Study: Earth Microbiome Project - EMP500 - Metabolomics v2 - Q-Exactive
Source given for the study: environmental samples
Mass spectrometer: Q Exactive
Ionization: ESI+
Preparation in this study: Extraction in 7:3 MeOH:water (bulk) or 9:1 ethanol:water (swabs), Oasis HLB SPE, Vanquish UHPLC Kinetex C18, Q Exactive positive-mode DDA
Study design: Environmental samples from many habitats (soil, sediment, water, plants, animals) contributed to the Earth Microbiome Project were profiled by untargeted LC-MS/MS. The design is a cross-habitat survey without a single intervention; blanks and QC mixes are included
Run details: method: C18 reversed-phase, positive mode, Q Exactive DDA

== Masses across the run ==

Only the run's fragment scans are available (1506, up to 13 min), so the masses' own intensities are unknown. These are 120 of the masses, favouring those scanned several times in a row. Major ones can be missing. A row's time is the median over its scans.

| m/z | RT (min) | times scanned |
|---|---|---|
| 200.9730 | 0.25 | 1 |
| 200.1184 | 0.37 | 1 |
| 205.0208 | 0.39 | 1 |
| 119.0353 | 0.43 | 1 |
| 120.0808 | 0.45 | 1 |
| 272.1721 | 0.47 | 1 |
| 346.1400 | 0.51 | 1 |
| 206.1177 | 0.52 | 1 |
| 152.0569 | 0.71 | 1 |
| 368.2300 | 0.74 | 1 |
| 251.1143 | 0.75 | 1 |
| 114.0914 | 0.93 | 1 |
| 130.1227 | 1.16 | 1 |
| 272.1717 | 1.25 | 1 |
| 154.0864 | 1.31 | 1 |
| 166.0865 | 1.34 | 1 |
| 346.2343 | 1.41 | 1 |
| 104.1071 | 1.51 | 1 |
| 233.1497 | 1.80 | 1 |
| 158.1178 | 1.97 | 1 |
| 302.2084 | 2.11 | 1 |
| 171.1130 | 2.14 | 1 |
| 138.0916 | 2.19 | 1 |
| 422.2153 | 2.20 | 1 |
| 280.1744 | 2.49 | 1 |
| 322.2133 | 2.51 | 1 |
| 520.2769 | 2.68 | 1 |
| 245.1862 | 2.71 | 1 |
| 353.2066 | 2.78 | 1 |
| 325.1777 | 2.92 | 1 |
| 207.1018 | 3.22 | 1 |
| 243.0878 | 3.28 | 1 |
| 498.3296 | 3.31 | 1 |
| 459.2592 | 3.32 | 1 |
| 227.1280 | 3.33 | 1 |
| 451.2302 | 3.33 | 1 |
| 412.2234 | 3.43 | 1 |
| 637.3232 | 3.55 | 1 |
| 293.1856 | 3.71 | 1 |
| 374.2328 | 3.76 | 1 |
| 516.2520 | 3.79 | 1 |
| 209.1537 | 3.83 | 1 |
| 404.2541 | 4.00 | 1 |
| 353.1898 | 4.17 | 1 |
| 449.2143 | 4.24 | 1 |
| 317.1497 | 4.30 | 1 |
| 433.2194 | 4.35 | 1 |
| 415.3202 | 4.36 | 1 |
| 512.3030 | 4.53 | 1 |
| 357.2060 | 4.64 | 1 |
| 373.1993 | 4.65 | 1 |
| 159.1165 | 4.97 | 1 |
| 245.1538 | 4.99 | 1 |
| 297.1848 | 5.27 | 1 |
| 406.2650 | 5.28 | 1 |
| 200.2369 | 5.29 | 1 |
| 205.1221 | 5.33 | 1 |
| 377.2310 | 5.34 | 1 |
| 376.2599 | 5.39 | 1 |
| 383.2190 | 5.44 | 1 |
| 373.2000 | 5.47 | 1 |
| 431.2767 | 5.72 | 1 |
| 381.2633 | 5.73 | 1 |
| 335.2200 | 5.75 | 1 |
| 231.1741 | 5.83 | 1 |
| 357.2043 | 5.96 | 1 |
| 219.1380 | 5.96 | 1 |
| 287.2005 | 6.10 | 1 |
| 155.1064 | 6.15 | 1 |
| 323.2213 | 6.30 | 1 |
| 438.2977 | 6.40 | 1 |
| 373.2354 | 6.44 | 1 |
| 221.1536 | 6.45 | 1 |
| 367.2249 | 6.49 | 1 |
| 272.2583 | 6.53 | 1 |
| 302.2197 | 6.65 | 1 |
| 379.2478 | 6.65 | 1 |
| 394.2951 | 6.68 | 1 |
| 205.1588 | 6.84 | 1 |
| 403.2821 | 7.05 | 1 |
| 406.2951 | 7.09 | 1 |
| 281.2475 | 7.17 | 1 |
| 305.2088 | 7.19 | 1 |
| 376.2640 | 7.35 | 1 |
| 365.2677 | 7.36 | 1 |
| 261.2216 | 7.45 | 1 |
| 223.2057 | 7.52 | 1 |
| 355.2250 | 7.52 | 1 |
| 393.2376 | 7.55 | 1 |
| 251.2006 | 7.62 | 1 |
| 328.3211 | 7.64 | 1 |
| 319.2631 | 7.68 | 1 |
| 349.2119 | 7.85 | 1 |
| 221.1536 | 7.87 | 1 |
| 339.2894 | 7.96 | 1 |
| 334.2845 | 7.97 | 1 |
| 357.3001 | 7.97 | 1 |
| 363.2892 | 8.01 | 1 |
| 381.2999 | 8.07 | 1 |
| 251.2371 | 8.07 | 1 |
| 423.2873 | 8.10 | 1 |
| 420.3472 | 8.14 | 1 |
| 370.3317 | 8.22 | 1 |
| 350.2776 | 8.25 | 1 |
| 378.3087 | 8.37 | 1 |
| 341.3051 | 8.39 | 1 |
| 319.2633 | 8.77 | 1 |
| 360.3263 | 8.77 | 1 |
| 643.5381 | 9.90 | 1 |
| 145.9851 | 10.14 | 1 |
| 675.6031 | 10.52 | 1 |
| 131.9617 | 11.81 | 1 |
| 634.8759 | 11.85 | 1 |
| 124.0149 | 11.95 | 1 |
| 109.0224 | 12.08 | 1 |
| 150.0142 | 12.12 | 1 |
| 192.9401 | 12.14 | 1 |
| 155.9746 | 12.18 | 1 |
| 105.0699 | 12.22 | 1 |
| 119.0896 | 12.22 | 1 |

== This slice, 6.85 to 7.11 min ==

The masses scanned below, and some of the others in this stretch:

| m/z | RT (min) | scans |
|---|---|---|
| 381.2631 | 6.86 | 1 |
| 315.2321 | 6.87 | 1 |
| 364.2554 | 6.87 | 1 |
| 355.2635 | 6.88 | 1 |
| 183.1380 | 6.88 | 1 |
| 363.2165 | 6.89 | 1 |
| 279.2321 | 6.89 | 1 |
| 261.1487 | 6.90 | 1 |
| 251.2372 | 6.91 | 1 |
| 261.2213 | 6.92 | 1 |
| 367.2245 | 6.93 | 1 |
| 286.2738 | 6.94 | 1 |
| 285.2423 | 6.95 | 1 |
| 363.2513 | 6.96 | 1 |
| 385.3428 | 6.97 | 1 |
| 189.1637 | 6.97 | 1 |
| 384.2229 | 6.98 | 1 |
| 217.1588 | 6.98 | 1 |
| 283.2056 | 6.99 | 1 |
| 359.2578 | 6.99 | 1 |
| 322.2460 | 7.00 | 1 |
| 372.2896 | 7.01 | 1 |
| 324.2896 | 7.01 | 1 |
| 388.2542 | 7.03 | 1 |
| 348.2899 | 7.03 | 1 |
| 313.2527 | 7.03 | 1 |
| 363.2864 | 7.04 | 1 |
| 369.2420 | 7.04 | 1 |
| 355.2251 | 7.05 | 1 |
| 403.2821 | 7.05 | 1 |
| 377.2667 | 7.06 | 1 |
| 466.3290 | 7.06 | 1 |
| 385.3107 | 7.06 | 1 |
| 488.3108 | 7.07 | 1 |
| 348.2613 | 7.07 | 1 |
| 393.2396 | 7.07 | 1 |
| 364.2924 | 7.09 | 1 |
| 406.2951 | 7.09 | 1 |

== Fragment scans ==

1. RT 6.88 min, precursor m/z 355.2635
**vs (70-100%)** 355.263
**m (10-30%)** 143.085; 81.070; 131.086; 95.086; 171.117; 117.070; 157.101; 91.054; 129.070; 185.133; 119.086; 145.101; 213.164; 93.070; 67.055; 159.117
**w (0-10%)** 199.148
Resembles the [M+H-H2O]+ spectrum of FA 20:5;O (m/z 301.2162); the precursor differs by +C4H6. That gives C24H35O2+. The formula is firmer than the structure.
Peak assignments: 355.263 C24H35O2+ precursor | 213.164 C16H21+ | 199.148 C15H19+ | 185.133 C14H17+ | 171.117 C13H15+ | 159.117 C12H15+ | 157.101 C12H13+ | 145.101 C11H13+ | 143.085 C11H11+ | 131.086 C10H11+ | 129.070 C10H9+ | 119.086 C9H11+ | 117.070 C9H9+ | 95.086 C7H11+ | 93.070 C7H9+ | 91.054 C7H7+ | 81.070 C6H9+ | 67.055 C5H7+

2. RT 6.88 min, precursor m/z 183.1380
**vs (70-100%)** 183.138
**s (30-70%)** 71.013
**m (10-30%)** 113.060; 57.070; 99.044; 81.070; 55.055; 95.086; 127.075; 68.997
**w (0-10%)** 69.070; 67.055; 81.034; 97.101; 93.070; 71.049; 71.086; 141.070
The ion is C11H19O2+. Confidence 1.00.
Peak assignments: 183.138 C11H19O2+ precursor | 127.075 C7H11O2+ (loss of C4H8) | 113.060 C6H9O2+ (loss of C5H10) | 99.044 C5H7O2+ (loss of C6H12) | 97.101 C7H13+ (loss of C4H6O2) | 95.086 C7H11+ (loss of C4H8O2) | 93.070 C7H9+ (loss of C4H10O2) | 81.070 C6H9+ | 81.034 C5H5O+ | 71.086 C5H11+ | 71.049 C4H7O+ | 71.013 C3H3O2+ | 69.070 C5H9+ | 68.997 C3HO2+ | 67.055 C5H7+ | 57.070 C4H9+ | 55.055 C4H7+

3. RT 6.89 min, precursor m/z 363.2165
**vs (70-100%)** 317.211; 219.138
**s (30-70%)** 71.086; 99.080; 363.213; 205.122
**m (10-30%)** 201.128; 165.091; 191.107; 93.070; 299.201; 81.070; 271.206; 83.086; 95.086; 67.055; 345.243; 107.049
The ion is C21H31O5+. Confidence 0.96.
Peak assignments: 363.213 C21H31O5+ precursor | 317.211 C20H29O3+ (loss of CH2O2) | 299.201 C20H27O2+ (loss of CH2O2 + H2O) | 271.206 C19H27O+ (loss of C2H4O4) | 219.138 C14H19O2+ | 205.122 C13H17O2+ | 201.128 C14H17O+ | 191.107 C12H15O2+ | 165.091 C10H13O2+ | 107.049 C7H7O+ | 99.080 C6H11O+ | 95.086 C7H11+ | 93.070 C7H9+ | 83.086 C6H11+ | 81.070 C6H9+ | 71.086 C5H11+ | 67.055 C5H7+

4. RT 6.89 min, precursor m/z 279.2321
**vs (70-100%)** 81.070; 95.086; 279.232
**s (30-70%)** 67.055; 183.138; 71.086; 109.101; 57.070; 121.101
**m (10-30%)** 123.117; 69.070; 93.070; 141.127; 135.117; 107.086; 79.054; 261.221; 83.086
The ion is C18H31O2+. Confidence 1.00. Likely class: Fatty Acyls.
Peak assignments: 279.232 C18H31O2+ precursor | 261.221 C18H29O+ (loss of H2O) | 183.138 C11H19O2+ (loss of C7H12) | 141.127 C9H17O+ | 135.117 C10H15+ | 123.117 C9H15+ | 109.101 C8H13+ | 107.086 C8H11+ | 95.086 C7H11+ | 93.070 C7H9+ | 83.086 C6H11+ | 81.070 C6H9+ | 79.054 C6H7+ | 71.086 C5H11+ | 69.070 C5H9+ | 67.055 C5H7+ | 57.070 C4H9+

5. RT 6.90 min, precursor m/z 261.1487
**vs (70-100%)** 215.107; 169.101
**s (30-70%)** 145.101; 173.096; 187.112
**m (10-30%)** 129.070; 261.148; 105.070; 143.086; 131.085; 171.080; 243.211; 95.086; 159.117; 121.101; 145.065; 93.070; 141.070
The ion is C16H21O3+. Confidence 1.00.
Peak assignments: 261.148 C16H21O3+ precursor | 215.107 C14H15O2+ (loss of C2H6O) | 187.112 C13H15O+ (loss of C3H6O2) | 173.096 C12H13O+ (loss of C4H8O2) | 171.080 C12H11O+ (loss of C4H10O2) | 169.101 C13H13+ (loss of C3H8O3) | 159.117 C12H15+ | 145.101 C11H13+ | 145.065 C10H9O+ | 143.086 C11H11+ | 141.070 C11H9+ | 131.085 C10H11+ | 129.070 C10H9+ | 105.070 C8H9+ | 95.086 C7H11+ | 93.070 C7H9+

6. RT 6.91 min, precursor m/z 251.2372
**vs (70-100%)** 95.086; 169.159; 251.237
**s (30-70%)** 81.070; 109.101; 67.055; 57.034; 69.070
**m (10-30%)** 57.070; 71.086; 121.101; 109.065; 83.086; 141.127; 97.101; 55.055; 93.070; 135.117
The ion is C17H31O+. Confidence 1.00. Likely class: Organooxygen compounds.
Peak assignments: 251.237 C17H31O+ precursor | 169.159 C11H21O+ (loss of C6H10) | 141.127 C9H17O+ | 135.117 C10H15+ | 109.101 C8H13+ | 109.065 C7H9O+ | 97.101 C7H13+ | 95.086 C7H11+ | 93.070 C7H9+ | 83.086 C6H11+ | 81.070 C6H9+ | 71.086 C5H11+ | 69.070 C5H9+ | 67.055 C5H7+ | 57.070 C4H9+ | 57.034 C3H5O+ | 55.055 C4H7+

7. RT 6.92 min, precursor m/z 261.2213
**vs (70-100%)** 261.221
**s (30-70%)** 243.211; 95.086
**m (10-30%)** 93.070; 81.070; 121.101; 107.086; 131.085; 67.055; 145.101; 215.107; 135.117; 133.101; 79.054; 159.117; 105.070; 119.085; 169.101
The ion is C18H29O+. Confidence 1.00. Likely class: Fatty Acyls.
Peak assignments: 261.221 C18H29O+ precursor | 243.211 C18H27+ (loss of H2O) | 159.117 C12H15+ | 145.101 C11H13+ | 135.117 C10H15+ | 131.085 C10H11+ | 119.085 C9H11+ | 107.086 C8H11+ | 105.070 C8H9+ | 95.086 C7H11+ | 93.070 C7H9+ | 81.070 C6H9+ | 79.054 C6H7+ | 67.055 C5H7+

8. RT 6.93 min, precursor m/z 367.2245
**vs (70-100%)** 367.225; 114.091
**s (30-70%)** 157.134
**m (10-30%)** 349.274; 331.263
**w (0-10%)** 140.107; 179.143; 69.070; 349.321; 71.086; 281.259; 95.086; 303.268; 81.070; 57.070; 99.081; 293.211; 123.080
Tentative composition C22H32NaO3+. Another ion of the same compound would help confirm this.

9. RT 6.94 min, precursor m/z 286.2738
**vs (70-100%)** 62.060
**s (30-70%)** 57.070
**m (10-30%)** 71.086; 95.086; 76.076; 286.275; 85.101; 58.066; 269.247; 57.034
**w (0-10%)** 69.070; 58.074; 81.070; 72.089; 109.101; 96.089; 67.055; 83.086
[M+H]+ of NAE 15:0, C17H35NO2 (rule-based lipid annotation).
Peak assignments: 286.275 C17H36NO2+ precursor | 269.247 C17H33O2+ (loss of NH3) | 109.101 C8H13+ | 95.086 C7H11+ | 85.101 C6H13+ | 83.086 C6H11+ | 81.070 C6H9+ | 76.076 C3H10NO+ | 71.086 C5H11+ | 69.070 C5H9+ | 67.055 C5H7+ | 62.060 C2H8NO+ | 58.066 C3H8N+ | 57.070 C4H9+ | 57.034 C3H5O+

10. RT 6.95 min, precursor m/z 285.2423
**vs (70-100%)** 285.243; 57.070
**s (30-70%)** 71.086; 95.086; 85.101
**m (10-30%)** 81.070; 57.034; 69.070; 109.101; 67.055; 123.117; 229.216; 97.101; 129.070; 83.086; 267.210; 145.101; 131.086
The ion is C17H33O3+. Confidence 1.00. Likely class: Glycerolipids.
Peak assignments: 285.243 C17H33O3+ precursor | 229.216 C14H29O2+ (loss of C3H4O) | 145.101 C11H13+ | 131.086 C10H11+ | 123.117 C9H15+ | 109.101 C8H13+ | 97.101 C7H13+ | 95.086 C7H11+ | 85.101 C6H13+ | 83.086 C6H11+ | 81.070 C6H9+ | 71.086 C5H11+ | 69.070 C5H9+ | 67.055 C5H7+ | 57.070 C4H9+ | 57.034 C3H5O+

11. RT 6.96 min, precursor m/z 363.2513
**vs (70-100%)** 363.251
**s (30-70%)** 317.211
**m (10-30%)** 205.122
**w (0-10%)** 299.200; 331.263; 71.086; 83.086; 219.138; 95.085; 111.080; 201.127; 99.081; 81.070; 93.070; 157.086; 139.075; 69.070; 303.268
Tentative composition C22H35O4+. A better scan would help confirm this. Confidence 0.71.
Peak assignments: 363.251 C22H35O4+ precursor | 317.211 C20H29O3+ (loss of C2H6O) | 299.200 C20H27O2+ | 219.138 C14H19O2+ | 205.122 C13H17O2+ | 201.127 C14H17O+ | 157.086 C8H13O3+ | 139.075 C8H11O2+ | 111.080 C7H11O+ | 99.081 C6H11O+ | 95.085 C7H11+ | 93.070 C7H9+ | 83.086 C6H11+ | 81.070 C6H9+ | 71.086 C5H11+ | 69.070 C5H9+

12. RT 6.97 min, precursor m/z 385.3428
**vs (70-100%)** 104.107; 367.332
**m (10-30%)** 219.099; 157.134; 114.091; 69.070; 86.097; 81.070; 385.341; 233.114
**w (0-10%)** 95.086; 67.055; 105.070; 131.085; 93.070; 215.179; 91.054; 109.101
Likely formula C22H44N2O3 ([M+H]+, ion C22H45N2O3+). Confidence 0.86. Likely class: Carboxylic acids and derivatives.
Peak assignments: 385.341 C22H45N2O3+ precursor | 367.332 C22H43N2O2+ (loss of H2O) | 157.134 C8H17N2O+ | 131.085 C10H11+ | 114.091 C6H12NO+ | 109.101 C8H13+ | 105.070 C8H9+ | 104.107 C5H14NO+ | 95.086 C7H11+ | 93.070 C7H9+ | 91.054 C7H7+ | 86.097 C5H12N+ | 81.070 C6H9+ | 69.070 C5H9+ | 67.055 C5H7+

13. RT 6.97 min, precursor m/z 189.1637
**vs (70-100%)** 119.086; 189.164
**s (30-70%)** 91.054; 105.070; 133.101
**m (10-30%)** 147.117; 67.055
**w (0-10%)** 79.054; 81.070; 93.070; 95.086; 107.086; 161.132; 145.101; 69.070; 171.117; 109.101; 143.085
The ion is C14H21+. Confidence 1.00.
Peak assignments: 189.164 C14H21+ precursor | 161.132 C12H17+ (loss of C2H4) | 147.117 C11H15+ (loss of C3H6) | 145.101 C11H13+ (loss of C3H8) | 119.086 C9H11+ (loss of C5H10) | 109.101 C8H13+ (loss of C6H8) | 107.086 C8H11+ (loss of C6H10) | 105.070 C8H9+ (loss of C6H12) | 95.086 C7H11+ (loss of C7H10) | 93.070 C7H9+ (loss of C7H12) | 91.054 C7H7+ (loss of C7H14) | 81.070 C6H9+ | 79.054 C6H7+ | 69.070 C5H9+ | 67.055 C5H7+
Structure candidates for C14H22O [M+H-H2O]+, most likely first: C=CC=CC=CC=CC(O)CCCCC (in silico) 5% | something else 95%

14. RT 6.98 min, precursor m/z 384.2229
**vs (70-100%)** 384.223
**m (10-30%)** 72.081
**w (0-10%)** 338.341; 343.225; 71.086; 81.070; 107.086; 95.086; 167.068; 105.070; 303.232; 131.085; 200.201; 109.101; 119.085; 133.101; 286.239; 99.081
By mass alone: 131.085 C10H11+, 119.085 C9H11+, 109.101 C8H13+, 107.086 C8H11+, 105.070 C8H9+, 99.081 C6H11O+, 95.086 C7H11+, 81.070 C6H9+, 72.081 C4H10N+, 71.086 C5H11+. No formula scored well. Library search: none.

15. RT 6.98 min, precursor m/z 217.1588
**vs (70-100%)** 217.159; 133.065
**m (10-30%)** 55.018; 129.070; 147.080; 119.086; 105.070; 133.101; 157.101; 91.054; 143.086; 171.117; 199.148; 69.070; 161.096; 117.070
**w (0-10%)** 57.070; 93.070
The ion is C15H21O+. Confidence 1.00.
Peak assignments: 217.159 C15H21O+ precursor | 199.148 C15H19+ (loss of H2O) | 171.117 C13H15+ (loss of C2H6O) | 161.096 C11H13O+ (loss of C4H8) | 157.101 C12H13+ (loss of C3H8O) | 147.080 C10H11O+ (loss of C5H10) | 143.086 C11H11+ (loss of C4H10O) | 133.065 C9H9O+ (loss of C6H12) | 129.070 C10H9+ (loss of C5H12O) | 119.086 C9H11+ (loss of C6H10O) | 117.070 C9H9+ | 105.070 C8H9+ | 93.070 C7H9+ | 91.054 C7H7+ | 69.070 C5H9+ | 57.070 C4H9+ | 55.018 C3H3O+

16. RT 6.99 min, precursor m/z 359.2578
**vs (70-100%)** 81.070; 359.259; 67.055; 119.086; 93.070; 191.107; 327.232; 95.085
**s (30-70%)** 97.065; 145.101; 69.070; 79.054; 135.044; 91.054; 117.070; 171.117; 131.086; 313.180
The ion is C23H35O3+. Confidence 0.99.
Peak assignments: 359.259 C23H35O3+ precursor | 327.232 C22H31O2+ (loss of CH4O) | 191.107 C12H15O2+ | 171.117 C13H15+ | 145.101 C11H13+ | 135.044 C8H7O2+ | 131.086 C10H11+ | 119.086 C9H11+ | 117.070 C9H9+ | 97.065 C6H9O+ | 95.085 C7H11+ | 93.070 C7H9+ | 91.054 C7H7+ | 81.070 C6H9+ | 79.054 C6H7+ | 69.070 C5H9+ | 67.055 C5H7+

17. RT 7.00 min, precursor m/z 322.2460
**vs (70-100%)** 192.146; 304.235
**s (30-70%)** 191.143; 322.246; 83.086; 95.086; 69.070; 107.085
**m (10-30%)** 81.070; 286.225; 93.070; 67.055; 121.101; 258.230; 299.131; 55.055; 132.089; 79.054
Tentative composition C20H33O3+. What was isolated is the M+1 isotope of that ion. Confidence 0.80.

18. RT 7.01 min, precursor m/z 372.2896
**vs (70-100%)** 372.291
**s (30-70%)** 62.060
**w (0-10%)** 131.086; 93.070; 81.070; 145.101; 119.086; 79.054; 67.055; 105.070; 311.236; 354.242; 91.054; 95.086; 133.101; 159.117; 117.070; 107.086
Fragments are those of a N-acylethanolamine. Mass fits NAE 22:6, C24H37NO2, as [M+H]+.
Peak assignments: 372.291 C24H38NO2+ precursor | 311.236 C22H31O+ (loss of C2H7NO) | 159.117 C12H15+ | 145.101 C11H13+ | 131.086 C10H11+ | 119.086 C9H11+ | 117.070 C9H9+ | 107.086 C8H11+ | 105.070 C8H9+ | 95.086 C7H11+ | 93.070 C7H9+ | 91.054 C7H7+ | 81.070 C6H9+ | 79.054 C6H7+ | 67.055 C5H7+ | 62.060 C2H8NO+

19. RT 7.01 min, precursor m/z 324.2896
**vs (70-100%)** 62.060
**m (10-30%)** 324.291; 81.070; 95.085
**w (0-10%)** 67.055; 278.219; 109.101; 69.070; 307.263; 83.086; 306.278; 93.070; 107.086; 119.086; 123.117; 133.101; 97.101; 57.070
[M+H]+ of NAE 18:2, C20H37NO2. Confidence 0.98.
Peak assignments: 324.291 C20H38NO2+ precursor | 307.263 C20H35O2+ (loss of NH3) | 109.101 C8H13+ | 95.085 C7H11+ | 81.070 C6H9+ | 69.070 C5H9+ | 67.055 C5H7+ | 62.060 C2H8NO+

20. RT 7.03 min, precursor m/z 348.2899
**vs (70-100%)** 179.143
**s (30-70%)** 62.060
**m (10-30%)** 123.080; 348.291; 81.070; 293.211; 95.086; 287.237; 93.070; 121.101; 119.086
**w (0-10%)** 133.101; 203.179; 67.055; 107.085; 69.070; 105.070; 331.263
Level 3: NAE 20:4 | C22H37NO2 | [M+H]+.
Peak assignments: 348.291 C22H38NO2+ precursor | 331.263 C22H35O2+ (loss of NH3) | 287.237 C20H31O+ (loss of C2H7NO) | 203.179 C15H23+ | 179.143 C12H19O+ | 123.080 C8H11O+ | 119.086 C9H11+ | 107.085 C8H11+ | 105.070 C8H9+ | 95.086 C7H11+ | 93.070 C7H9+ | 81.070 C6H9+ | 69.070 C5H9+ | 67.055 C5H7+ | 62.060 C2H8NO+

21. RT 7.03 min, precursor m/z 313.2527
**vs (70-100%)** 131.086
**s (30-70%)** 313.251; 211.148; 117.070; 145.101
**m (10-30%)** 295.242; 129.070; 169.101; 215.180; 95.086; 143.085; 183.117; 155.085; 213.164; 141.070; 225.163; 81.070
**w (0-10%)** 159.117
The ion is C22H33O+. Confidence 0.99.
Peak assignments: 313.251 C22H33O+ precursor | 295.242 C22H31+ (loss of H2O) | 225.163 C17H21+ (loss of C5H12O) | 215.180 C16H23+ (loss of C6H10O) | 213.164 C16H21+ | 211.148 C16H19+ | 183.117 C14H15+ | 169.101 C13H13+ | 159.117 C12H15+ | 155.085 C12H11+ | 145.101 C11H13+ | 143.085 C11H11+ | 141.070 C11H9+ | 131.086 C10H11+ | 129.070 C10H9+ | 117.070 C9H9+ | 95.086 C7H11+ | 81.070 C6H9+

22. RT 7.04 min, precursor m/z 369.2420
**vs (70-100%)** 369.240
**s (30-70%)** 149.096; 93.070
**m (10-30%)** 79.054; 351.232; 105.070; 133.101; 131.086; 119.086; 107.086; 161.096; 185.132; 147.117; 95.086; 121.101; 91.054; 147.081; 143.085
The ion is C24H33O3+. Confidence 0.97.
Peak assignments: 369.240 C24H33O3+ precursor | 351.232 C24H31O2+ (loss of H2O) | 185.132 C14H17+ | 161.096 C11H13O+ | 149.096 C10H13O+ | 147.117 C11H15+ | 147.081 C10H11O+ | 143.085 C11H11+ | 131.086 C10H11+ | 119.086 C9H11+ | 107.086 C8H11+ | 105.070 C8H9+ | 95.086 C7H11+ | 93.070 C7H9+ | 91.054 C7H7+ | 79.054 C6H7+
Structure candidates for C24H34O4 [M+H-H2O]+, most likely first: Macrolactin N, CC1CCCC=CCCC(=O)CCCC=CC=CC(O)CC=CC=CC(=O)O1 7% | CC(=O)C1=CCC2(C)C3CC=C4C(CC(O)C(O)C4(C)C)C3(C)C(=O)CC12C 5% | something else 88%

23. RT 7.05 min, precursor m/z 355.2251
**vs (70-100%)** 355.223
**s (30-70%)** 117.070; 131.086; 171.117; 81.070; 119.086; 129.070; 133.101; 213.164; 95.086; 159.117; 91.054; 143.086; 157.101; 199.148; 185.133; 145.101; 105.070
Tentative composition C21H32NaO3+. Confidence 0.76.
Peak assignments: 355.223 C21H32NaO3+ precursor | 213.164 C16H21+ | 199.148 C15H19+ | 185.133 C14H17+ | 171.117 C13H15+ | 159.117 C12H15+ | 157.101 C12H13+ | 145.101 C11H13+ | 143.086 C11H11+ | 131.086 C10H11+ | 129.070 C10H9+ | 119.086 C9H11+ | 117.070 C9H9+ | 105.070 C8H9+ | 95.086 C7H11+ | 91.054 C7H7+ | 81.070 C6H9+

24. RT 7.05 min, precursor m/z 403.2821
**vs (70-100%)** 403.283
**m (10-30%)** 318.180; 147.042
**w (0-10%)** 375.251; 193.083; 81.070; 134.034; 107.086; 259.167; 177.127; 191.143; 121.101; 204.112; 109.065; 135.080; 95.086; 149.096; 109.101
Tentative composition C23H40NaO4+. Confidence 0.53.
Peak assignments: 403.283 C23H40NaO4+ precursor | 375.251 C21H36NaO4+ (loss of C2H4) | 318.180 C17H27NaO4+• | 259.167 C15H24NaO2+ | 193.083 C9H14NaO3+ | 191.143 C13H19O+ | 177.127 C12H17O+ | 147.042 C7H8NaO2+ | 107.086 C8H11+ | 81.070 C6H9+

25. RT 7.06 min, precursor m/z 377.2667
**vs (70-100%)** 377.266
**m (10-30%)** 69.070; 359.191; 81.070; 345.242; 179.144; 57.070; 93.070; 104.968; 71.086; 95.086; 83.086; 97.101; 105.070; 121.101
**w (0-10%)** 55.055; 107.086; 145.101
Tentative composition C21H38NaO4+. Another ion of the same compound would help confirm this. Confidence 0.89.
Peak assignments: 377.266 C21H38NaO4+ precursor | 179.144 C12H19O+ | 145.101 C11H13+ | 107.086 C8H11+ | 105.070 C8H9+ | 97.101 C7H13+ | 95.086 C7H11+ | 93.070 C7H9+ | 83.086 C6H11+ | 81.070 C6H9+ | 71.086 C5H11+ | 69.070 C5H9+ | 57.070 C4H9+ | 55.055 C4H7+

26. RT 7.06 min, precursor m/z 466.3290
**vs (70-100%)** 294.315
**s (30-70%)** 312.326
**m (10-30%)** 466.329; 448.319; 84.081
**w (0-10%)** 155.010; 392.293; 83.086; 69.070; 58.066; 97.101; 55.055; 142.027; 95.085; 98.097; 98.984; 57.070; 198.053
Likely formula C23H48NO6P ([M+H]+, ion C23H49NO6P+). Confidence 0.97. Likely class: Glycerophospholipids.
Peak assignments: 466.329 C23H49NO6P+ precursor | 448.319 C23H47NO5P+ (loss of H2O) | 392.293 C20H43NO4P+ (loss of C3H6O2) | 312.326 C20H42NO+ | 294.315 C20H40N+ | 155.010 C3H8O5P+ | 84.081 C5H10N+

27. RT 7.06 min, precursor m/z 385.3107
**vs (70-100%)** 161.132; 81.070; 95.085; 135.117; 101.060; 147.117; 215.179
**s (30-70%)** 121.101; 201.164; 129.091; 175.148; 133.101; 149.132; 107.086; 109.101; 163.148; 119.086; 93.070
The ion is C26H41O2+. Confidence 1.00. Likely class: Steroids and steroid derivatives.
Peak assignments: 215.179 C16H23+ | 201.164 C15H21+ | 175.148 C13H19+ | 163.148 C12H19+ | 161.132 C12H17+ | 149.132 C11H17+ | 147.117 C11H15+ | 135.117 C10H15+ | 129.091 C7H13O2+ | 119.086 C9H11+ | 109.101 C8H13+ | 107.086 C8H11+ | 101.060 C5H9O2+ | 95.085 C7H11+ | 93.070 C7H9+ | 81.070 C6H9+

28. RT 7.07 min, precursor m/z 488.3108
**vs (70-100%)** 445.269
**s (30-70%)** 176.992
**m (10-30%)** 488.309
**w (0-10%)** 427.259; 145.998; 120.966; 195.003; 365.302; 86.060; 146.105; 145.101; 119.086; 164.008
Comes out with scan 26, and together they fit one molecule, C23H48NO6P, as [M+H]+ there and [M+Na]+ here. Likely the lipid LPE O-18:1 (C23H48NO6P, [M+Na]+). Confidence 0.72.
Peak assignments: 488.309 C23H48NNaO6P+ precursor | 445.269 C21H43NaO6P+ (loss of C2H5N) | 427.259 C21H41NaO5P+ (loss of C2H7NO) | 195.003 C3H9NaO6P+ | 176.992 C3H7NaO5P+ | 145.998 C2H6NNaO3P+

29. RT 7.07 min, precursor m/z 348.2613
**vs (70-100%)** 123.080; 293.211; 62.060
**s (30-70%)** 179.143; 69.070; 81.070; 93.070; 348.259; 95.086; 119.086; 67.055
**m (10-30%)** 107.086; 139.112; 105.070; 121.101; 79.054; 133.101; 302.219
Tentative composition C22H35O3+. What was isolated is the M+1 isotope of that ion. Confidence 0.79.

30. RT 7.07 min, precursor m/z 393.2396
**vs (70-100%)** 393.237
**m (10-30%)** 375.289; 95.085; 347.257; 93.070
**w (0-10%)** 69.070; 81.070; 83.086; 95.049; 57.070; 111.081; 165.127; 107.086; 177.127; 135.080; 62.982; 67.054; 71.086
By mass alone: 165.127 C11H17O+, 135.080 C9H11O+, 111.081 C7H11O+, 107.086 C8H11+, 95.085 C7H11+, 95.049 C6H7O+, 93.070 C7H9+, 83.086 C6H11+, 81.070 C6H9+, 71.086 C5H11+, 69.070 C5H9+, 67.054 C5H7+, 57.070 C4H9+. No formula scored well. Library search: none.

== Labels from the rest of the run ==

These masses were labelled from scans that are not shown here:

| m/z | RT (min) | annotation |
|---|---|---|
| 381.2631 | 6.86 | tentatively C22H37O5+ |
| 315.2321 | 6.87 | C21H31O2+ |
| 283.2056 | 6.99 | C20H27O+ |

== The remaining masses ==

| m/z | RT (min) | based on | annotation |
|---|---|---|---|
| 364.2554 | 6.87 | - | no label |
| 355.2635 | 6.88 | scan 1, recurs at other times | C24H35O2+ (perhaps background, or a peak's tail) |
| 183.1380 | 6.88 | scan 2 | C11H19O2+ |
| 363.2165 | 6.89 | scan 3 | C21H31O5+ |
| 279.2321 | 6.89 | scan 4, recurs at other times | C18H31O2+ (perhaps background, or a peak's tail) |
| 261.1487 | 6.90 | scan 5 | C16H21O3+ |
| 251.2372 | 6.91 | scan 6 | C17H31O+ |
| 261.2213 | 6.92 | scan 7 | C18H29O+ |
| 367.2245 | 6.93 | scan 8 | tentatively C22H32NaO3+ |
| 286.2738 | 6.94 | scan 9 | NAE 15:0, C17H35NO2 [M+H]+ |
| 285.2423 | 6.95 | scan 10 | C17H33O3+ |
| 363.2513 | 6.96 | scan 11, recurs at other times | tentatively C22H35O4+ (perhaps background, or a peak's tail) |
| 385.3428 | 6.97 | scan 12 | probably C22H44N2O3 [M+H]+ |
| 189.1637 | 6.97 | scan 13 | C14H21+ |
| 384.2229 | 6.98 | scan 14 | no label |
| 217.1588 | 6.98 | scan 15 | C15H21O+ |
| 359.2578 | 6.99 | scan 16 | C23H35O3+ |
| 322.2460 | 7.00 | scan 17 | perhaps an isotope peak of C20H33O3+ |
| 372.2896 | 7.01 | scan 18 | NAE 22:6, C24H37NO2 [M+H]+ |
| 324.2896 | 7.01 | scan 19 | NAE 18:2, C20H37NO2 [M+H]+ |
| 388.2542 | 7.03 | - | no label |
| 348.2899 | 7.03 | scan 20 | NAE 20:4, C22H37NO2 [M+H]+ |
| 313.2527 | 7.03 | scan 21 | C22H33O+ |
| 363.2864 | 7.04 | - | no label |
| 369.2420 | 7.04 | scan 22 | C24H33O3+ |
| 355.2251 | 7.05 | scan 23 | tentatively C21H32NaO3+ |
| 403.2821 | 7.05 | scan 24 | tentatively C23H40NaO4+ |
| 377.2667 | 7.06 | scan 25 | tentatively C21H38NaO4+ |
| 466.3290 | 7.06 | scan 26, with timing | probably [M+H]+ of the molecule that gives 488.3108 (likely LPE O-18:1) |
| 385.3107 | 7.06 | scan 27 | C26H41O2+ |
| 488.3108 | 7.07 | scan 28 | likely LPE O-18:1, C23H48NO6P [M+Na]+ |
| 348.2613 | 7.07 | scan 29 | perhaps an isotope peak of C22H35O3+ |
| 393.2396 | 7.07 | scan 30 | no label |
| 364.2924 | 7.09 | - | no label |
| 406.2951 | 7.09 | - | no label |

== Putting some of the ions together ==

- At 7.07 min, 2 masses probably come from one molecule, likely LPE O-18:1 (C23H48NO6P): 488.3108 [M+Na]+ and 466.3290 [M+H]+.